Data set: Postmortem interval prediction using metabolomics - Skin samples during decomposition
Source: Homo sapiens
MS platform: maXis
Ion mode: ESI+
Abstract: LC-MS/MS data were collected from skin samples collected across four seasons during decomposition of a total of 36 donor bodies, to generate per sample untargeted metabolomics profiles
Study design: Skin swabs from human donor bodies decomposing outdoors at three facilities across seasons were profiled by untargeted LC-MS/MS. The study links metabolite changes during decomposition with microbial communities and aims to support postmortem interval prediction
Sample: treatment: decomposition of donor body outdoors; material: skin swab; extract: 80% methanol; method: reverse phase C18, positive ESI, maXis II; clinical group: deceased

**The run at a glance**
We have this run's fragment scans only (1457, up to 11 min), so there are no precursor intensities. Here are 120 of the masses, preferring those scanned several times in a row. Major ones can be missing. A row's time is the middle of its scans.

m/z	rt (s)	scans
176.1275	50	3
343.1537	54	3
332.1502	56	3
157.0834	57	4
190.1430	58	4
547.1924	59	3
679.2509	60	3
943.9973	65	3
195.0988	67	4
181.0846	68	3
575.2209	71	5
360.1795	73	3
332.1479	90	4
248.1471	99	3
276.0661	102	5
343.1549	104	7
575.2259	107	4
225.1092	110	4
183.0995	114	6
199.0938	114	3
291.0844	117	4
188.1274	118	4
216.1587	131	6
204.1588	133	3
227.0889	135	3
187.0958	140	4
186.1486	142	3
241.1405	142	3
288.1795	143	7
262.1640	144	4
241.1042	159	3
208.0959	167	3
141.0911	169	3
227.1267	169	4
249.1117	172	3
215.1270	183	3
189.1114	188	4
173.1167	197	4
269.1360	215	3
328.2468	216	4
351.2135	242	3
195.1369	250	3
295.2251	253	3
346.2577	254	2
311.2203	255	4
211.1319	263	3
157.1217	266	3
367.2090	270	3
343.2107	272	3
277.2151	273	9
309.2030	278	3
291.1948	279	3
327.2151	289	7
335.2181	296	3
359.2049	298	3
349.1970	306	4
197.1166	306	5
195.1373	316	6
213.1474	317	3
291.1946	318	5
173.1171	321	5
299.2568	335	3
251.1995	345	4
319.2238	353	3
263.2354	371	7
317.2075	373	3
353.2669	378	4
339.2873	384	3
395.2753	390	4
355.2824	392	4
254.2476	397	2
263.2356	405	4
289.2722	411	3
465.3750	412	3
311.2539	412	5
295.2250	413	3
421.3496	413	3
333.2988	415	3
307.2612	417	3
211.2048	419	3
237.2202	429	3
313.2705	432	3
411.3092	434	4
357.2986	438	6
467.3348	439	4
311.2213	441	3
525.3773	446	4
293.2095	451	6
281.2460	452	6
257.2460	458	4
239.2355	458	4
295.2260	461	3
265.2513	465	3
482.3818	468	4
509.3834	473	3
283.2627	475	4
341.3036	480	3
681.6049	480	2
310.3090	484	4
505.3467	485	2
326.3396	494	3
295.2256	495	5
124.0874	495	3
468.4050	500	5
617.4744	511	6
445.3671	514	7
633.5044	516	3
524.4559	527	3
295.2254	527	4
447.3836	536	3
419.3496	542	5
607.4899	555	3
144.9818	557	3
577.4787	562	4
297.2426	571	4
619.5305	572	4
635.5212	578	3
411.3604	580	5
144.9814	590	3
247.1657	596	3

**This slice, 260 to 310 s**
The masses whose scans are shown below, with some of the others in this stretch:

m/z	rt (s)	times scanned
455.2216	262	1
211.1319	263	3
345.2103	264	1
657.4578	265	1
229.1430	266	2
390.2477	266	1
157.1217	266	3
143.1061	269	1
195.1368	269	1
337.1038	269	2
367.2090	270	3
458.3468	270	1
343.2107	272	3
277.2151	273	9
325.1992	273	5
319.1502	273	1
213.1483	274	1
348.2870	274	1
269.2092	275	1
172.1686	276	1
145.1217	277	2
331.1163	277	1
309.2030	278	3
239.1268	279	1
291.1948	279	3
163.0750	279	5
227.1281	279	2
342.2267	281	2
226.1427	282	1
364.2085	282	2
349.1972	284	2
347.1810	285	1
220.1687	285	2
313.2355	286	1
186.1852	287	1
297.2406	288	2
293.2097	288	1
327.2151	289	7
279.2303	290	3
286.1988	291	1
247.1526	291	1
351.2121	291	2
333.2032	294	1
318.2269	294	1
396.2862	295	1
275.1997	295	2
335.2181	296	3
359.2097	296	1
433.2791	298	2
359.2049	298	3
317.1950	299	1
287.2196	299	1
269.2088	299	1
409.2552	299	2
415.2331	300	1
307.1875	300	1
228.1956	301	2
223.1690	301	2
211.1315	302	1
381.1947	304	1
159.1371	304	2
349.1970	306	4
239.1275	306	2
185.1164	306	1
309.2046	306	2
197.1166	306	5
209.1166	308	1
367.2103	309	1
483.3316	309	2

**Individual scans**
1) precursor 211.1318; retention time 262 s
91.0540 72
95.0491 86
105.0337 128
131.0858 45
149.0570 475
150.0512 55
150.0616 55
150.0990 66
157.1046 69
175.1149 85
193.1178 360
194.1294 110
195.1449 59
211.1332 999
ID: Ion formula C12H19O3+; adduct and structure open. This scan alone may not settle the call.

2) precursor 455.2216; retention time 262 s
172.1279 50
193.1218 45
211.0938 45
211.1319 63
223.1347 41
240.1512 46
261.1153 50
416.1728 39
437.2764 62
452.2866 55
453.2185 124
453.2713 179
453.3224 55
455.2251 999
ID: Tentative composition C21H36NaO9+. This ion alone may not settle the call.

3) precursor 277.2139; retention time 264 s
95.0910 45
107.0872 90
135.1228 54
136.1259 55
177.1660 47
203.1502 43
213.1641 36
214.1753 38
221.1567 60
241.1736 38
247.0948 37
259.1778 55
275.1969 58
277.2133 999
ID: Tentative composition C18H29O2+. This scan alone may not settle the call.

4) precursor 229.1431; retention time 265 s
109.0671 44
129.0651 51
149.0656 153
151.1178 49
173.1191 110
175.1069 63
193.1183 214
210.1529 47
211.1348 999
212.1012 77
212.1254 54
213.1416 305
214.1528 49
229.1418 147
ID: Tentative composition C12H21O4+.
Assigned peaks: m/z 173.1191 C9H17O3+ (loss of C3H4O); m/z 211.1348 C12H19O3+ (loss of H2O); m/z 229.1418 precursor

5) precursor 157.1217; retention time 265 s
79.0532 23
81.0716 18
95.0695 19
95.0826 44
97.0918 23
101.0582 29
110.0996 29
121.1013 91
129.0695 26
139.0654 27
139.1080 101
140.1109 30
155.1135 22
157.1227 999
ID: C9H17O2+; most likely C9H16O2 as [M+H]+. No structure assigned.

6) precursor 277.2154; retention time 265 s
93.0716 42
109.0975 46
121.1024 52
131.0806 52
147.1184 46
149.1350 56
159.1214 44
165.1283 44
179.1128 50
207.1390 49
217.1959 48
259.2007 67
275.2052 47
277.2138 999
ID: Tentative composition C18H29O2+.

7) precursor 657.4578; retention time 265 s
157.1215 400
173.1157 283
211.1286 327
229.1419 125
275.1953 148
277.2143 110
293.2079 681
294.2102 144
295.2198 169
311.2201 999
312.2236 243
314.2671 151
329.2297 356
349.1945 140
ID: Tentative composition C36H65O10+. This ion alone may not settle the call.
Assigned peaks: m/z 157.1215 C9H17O2+; m/z 173.1157 C9H17O3+; m/z 229.1419 C12H21O4+; m/z 277.2143 C18H29O2+; m/z 311.2201 C18H31O4+; m/z 349.1945 C27H25+

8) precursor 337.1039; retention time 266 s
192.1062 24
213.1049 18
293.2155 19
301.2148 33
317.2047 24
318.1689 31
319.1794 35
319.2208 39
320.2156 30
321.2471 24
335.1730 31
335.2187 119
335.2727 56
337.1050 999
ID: Tentative composition C18H18NaO5+. This ion alone may not settle the call.

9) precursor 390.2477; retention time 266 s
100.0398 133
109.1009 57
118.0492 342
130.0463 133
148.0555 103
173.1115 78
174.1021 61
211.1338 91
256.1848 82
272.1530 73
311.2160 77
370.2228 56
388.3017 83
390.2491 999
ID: Low-mass fragments fit 118.0492 C4H8NO3+, 100.0398 C4H6NO2+.

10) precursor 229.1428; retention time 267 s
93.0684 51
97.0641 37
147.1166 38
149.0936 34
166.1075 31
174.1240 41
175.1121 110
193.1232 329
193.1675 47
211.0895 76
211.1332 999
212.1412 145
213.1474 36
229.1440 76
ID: C12H21O4+; most likely C12H20O4 as [M+H]+. No structure assigned.
Assigned peaks: m/z 93.0684 C7H9+; m/z 175.1121 C12H15O+ (loss of 3 H2O); m/z 193.1232 C12H17O2+ (loss of 2 H2O); m/z 211.1332 C12H19O3+ (loss of H2O); m/z 229.1440 precursor

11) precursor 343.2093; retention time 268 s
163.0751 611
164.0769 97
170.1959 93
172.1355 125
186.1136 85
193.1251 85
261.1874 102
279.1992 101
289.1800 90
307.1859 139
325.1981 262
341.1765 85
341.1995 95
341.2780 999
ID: Tentative composition C18H31O6+. This scan alone may not settle the call.

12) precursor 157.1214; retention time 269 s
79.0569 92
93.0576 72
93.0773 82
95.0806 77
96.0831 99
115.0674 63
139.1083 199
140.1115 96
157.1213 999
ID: Tentative composition C9H17O2+.

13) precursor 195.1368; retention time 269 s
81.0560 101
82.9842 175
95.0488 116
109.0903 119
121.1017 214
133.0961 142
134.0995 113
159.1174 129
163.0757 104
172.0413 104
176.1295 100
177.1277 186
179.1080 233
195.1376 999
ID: Ion formula C12H19O2+; adduct and structure open.

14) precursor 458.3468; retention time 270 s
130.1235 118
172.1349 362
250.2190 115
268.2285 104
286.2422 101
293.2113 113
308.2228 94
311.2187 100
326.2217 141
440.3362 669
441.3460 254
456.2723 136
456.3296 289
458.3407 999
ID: Ranked ion formulas (unconfirmed): C25H48NO6+ 0.88. Top candidate: [M+H]+ of C25H47NO6. If C25H48NO6+: assigned ions: 440.3362 C25H46NO5+, 311.2187 C18H31O4+, 268.2285 C16H30NO2+, 250.2190 C16H28NO+, 172.1349 C9H18NO2+, 130.1235 C7H16NO+. Neutral losses: H2O to 440.3362.

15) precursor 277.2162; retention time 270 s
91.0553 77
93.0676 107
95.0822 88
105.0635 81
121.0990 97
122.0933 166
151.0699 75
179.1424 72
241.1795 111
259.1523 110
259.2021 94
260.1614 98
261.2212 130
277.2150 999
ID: Tentative composition C18H29O2+.

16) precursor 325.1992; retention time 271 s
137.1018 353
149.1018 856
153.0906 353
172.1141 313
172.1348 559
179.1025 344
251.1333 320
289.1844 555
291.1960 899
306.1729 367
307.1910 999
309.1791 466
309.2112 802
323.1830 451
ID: Ion formula C18H29O5+; adduct and structure open. This scan alone may not settle the call. Much of the strong signal is not assigned to this ion.

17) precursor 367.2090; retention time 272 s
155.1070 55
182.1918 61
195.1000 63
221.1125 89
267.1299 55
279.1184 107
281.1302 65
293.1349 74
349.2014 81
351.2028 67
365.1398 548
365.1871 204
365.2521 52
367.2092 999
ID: Neutral losses: H2O to 349.2014.

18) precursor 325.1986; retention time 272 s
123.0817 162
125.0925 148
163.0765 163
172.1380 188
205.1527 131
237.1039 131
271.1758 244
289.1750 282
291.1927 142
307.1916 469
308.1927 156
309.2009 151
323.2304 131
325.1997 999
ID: Ion formula C18H29O5+; adduct and structure open. This scan alone may not settle the call.

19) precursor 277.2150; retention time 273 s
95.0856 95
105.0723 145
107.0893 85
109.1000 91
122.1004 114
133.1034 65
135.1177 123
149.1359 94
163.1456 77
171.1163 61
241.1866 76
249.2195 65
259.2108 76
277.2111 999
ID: Neutral losses: CO to 249.2195. Low-mass fragments fit 135.1177 C10H15+.

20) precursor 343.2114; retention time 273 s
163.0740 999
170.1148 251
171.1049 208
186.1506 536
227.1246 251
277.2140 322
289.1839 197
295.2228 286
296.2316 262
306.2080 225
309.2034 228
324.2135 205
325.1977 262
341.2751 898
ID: Tentative composition C18H31O6+. This scan alone may not settle the call.

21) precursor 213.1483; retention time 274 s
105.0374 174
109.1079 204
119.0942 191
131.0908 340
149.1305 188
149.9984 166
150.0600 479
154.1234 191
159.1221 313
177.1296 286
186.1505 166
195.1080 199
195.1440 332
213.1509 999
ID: Tentative composition C12H21O3+. This ion alone may not settle the call. Much of the strong signal is not assigned to this ion.

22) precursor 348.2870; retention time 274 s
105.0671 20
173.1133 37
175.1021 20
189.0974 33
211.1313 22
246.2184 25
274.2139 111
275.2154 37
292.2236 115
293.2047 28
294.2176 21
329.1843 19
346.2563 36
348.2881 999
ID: Tentative composition C22H38NO2+. This scan alone may not settle the call.

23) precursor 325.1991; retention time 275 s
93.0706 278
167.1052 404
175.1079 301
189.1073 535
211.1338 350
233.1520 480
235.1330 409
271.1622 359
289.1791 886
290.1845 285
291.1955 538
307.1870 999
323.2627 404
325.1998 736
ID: Ion formula C18H29O5+; adduct and structure open. This scan alone may not settle the call.

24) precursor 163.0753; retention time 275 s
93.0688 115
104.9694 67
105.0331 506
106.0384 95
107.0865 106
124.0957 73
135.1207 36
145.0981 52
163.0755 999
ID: C10H11O2+; most likely C10H10O2 as [M+H]+. No structure assigned.
Chance of each structure: 0.29 Allyl benzoate, C=CCOC(=O)c1ccccc1 as [M+H]+; 0.19 Benzoylacetone, CC(=O)CC(=O)c1ccccc1 as [M+H]+; 0.04 cyclopropyl benzoate, O=C(OC1CC1)c1ccccc1 as [M+H]+; 0.04 3-hydroxypropyl benzoate, O=C(OCCCO)c1ccccc1 as [M+H-H2O]+; 0.44 none of these
Assigned peaks: m/z 93.0688 C7H9+ (loss of C3H2O2); m/z 105.0331 C7H5O+ (loss of C3H6O); m/z 107.0865 C8H11+ (loss of C2O2); m/z 163.0755 precursor

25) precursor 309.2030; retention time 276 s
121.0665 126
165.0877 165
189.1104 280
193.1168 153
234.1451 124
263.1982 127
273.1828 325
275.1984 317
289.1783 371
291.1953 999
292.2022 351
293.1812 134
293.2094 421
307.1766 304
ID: Tentative composition C18H29O4+. This scan alone may not settle the call.
Assigned peaks: m/z 121.0665 C8H9O+; m/z 189.1104 C9H17O4+; m/z 263.1982 C17H27O2+ (loss of CH2O2); m/z 273.1828 C18H25O2+ (loss of 2 H2O); m/z 291.1953 C18H27O3+ (loss of H2O)

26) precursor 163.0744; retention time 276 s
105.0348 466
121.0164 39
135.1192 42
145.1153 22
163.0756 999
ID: C10H11O2+; most likely C10H10O2 as [M+H]+. No structure assigned.
Chance of each structure for C10H10O2 [M+H]+: 0.13 Allyl benzoate, C=CCOC(=O)c1ccccc1; 0.09 Benzoylacetone, CC(=O)CC(=O)c1ccccc1; 0.04 cyclopropyl benzoate, O=C(OC1CC1)c1ccccc1; 0.74 none of these
Assigned peaks: m/z 105.0348 C7H5O+ (loss of C3H6O); m/z 163.0756 precursor

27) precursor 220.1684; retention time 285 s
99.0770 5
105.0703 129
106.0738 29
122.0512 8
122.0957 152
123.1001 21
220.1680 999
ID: C14H22NO+; most likely C14H21NO as [M+H]+. No structure assigned. Likely class: Fatty Acyls.
Chance of each structure for C14H21NO [M+H]+: 0.13 3-methyl-N-(2-phenylethyl)pentanamide, CCC(C)CC(=O)NCCc1ccccc1; 0.09 Phenylethylamide 219.2, CCCCCC(=O)NCCc1ccccc1; 0.78 none of these
Assigned peaks: m/z 105.0703 C8H9+; m/z 122.0957 C8H12N+ (loss of C6H10O); m/z 220.1680 precursor

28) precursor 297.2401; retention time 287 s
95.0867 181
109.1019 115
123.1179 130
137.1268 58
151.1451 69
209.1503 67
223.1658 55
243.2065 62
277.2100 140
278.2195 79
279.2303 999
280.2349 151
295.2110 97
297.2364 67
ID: Ion formula C18H33O3+; adduct and structure open.
Assigned peaks: m/z 95.0867 C7H11+; m/z 109.1019 C8H13+; m/z 123.1179 C9H15+; m/z 279.2303 C18H31O2+ (loss of H2O)

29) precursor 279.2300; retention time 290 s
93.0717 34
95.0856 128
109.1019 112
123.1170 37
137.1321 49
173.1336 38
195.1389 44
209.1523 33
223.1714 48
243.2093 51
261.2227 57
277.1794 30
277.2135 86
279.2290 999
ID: Ion formula C18H31O2+; adduct and structure open.
Assigned peaks: m/z 93.0717 C7H9+; m/z 95.0856 C7H11+; m/z 109.1019 C8H13+; m/z 123.1170 C9H15+; m/z 137.1321 C10H17+; m/z 195.1389 C12H19O2+ (loss of C6H12); m/z 209.1523 C13H21O2+ (loss of C5H10); m/z 223.1714 C14H23O2+ (loss of C4H8); m/z 243.2093 C18H27+ (loss of 2 H2O); m/z 261.2227 C18H29O+ (loss of H2O); m/z 279.2290 precursor

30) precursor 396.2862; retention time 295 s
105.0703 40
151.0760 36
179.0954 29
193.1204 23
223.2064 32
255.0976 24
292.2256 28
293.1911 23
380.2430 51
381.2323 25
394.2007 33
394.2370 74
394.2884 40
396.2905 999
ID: Low-mass fragments fit 105.0703 C8H9+.

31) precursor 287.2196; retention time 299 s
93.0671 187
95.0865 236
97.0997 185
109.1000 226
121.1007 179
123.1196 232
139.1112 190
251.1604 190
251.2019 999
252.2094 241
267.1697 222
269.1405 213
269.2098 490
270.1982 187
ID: Tentative composition C16H31O4+.

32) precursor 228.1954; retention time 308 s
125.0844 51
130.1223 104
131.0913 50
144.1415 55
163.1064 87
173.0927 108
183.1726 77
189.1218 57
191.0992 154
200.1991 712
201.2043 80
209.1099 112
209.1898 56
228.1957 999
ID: Ion formula C13H26NO2+; adduct and structure open.
Assigned peaks: m/z 130.1223 C7H16NO+ (loss of C6H10O); m/z 183.1726 C12H23O+ (loss of CH3NO); m/z 200.1991 C12H26NO+ (loss of CO); m/z 228.1957 precursor

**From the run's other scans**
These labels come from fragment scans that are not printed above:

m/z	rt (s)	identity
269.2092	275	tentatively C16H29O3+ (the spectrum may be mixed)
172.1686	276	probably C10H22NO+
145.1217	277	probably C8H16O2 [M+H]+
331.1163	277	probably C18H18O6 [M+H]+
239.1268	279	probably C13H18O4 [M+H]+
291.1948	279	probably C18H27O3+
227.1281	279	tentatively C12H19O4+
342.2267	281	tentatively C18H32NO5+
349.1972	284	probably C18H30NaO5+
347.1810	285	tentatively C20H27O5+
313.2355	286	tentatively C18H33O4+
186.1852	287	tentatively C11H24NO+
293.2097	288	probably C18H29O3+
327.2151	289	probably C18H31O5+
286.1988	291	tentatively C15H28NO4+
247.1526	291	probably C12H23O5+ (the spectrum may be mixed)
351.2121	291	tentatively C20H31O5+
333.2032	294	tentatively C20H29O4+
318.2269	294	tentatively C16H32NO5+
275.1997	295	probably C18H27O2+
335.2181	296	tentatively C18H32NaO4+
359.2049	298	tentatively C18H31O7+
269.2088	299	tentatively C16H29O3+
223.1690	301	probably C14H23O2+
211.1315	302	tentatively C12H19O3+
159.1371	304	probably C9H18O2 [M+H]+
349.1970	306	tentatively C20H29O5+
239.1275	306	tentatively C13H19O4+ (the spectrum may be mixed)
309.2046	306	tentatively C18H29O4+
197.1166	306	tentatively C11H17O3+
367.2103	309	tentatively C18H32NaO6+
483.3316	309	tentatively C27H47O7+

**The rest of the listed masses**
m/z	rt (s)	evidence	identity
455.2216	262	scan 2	tentatively C21H36NaO9+
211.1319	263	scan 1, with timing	probably [M+H-H2O]+ of the molecule that gives 229.1430 (C12H20O4)
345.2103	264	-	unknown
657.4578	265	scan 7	tentatively C36H65O10+
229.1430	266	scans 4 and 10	probably C12H20O4 [M+H]+
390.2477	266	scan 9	unknown
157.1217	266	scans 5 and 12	probably C9H16O2 [M+H]+
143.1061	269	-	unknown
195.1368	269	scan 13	probably C12H19O2+
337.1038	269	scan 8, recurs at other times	tentatively C18H18NaO5+ (perhaps background, or a peak's tail)
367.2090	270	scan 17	unknown
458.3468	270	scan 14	unknown
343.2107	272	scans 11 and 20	tentatively C18H31O6+
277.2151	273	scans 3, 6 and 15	tentatively C18H29O2+
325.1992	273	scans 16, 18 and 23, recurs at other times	probably C18H29O5+ (the spectrum may be mixed) (perhaps background, or a peak's tail)
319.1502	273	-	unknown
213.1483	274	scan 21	tentatively C12H21O3+ (the spectrum may be mixed)
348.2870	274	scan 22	tentatively C22H38NO2+
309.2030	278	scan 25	tentatively C18H29O4+
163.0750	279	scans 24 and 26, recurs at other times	probably C10H10O2 [M+H]+ (perhaps background, or a peak's tail)
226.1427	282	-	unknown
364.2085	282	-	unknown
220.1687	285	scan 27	probably C14H21NO [M+H]+
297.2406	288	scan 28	C18H33O3+
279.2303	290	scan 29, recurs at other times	C18H31O2+ (perhaps background, or a peak's tail)
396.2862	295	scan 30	unknown
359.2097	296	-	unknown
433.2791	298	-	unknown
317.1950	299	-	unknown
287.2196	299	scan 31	tentatively C16H31O4+
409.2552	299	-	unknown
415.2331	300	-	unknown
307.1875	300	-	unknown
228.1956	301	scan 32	C13H26NO2+
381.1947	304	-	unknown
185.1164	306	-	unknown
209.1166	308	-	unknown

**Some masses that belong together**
- At 266 s, 2 masses probably come from one molecule, C12H20O4: 229.1430 [M+H]+ and 211.1319 [M+H-H2O]+.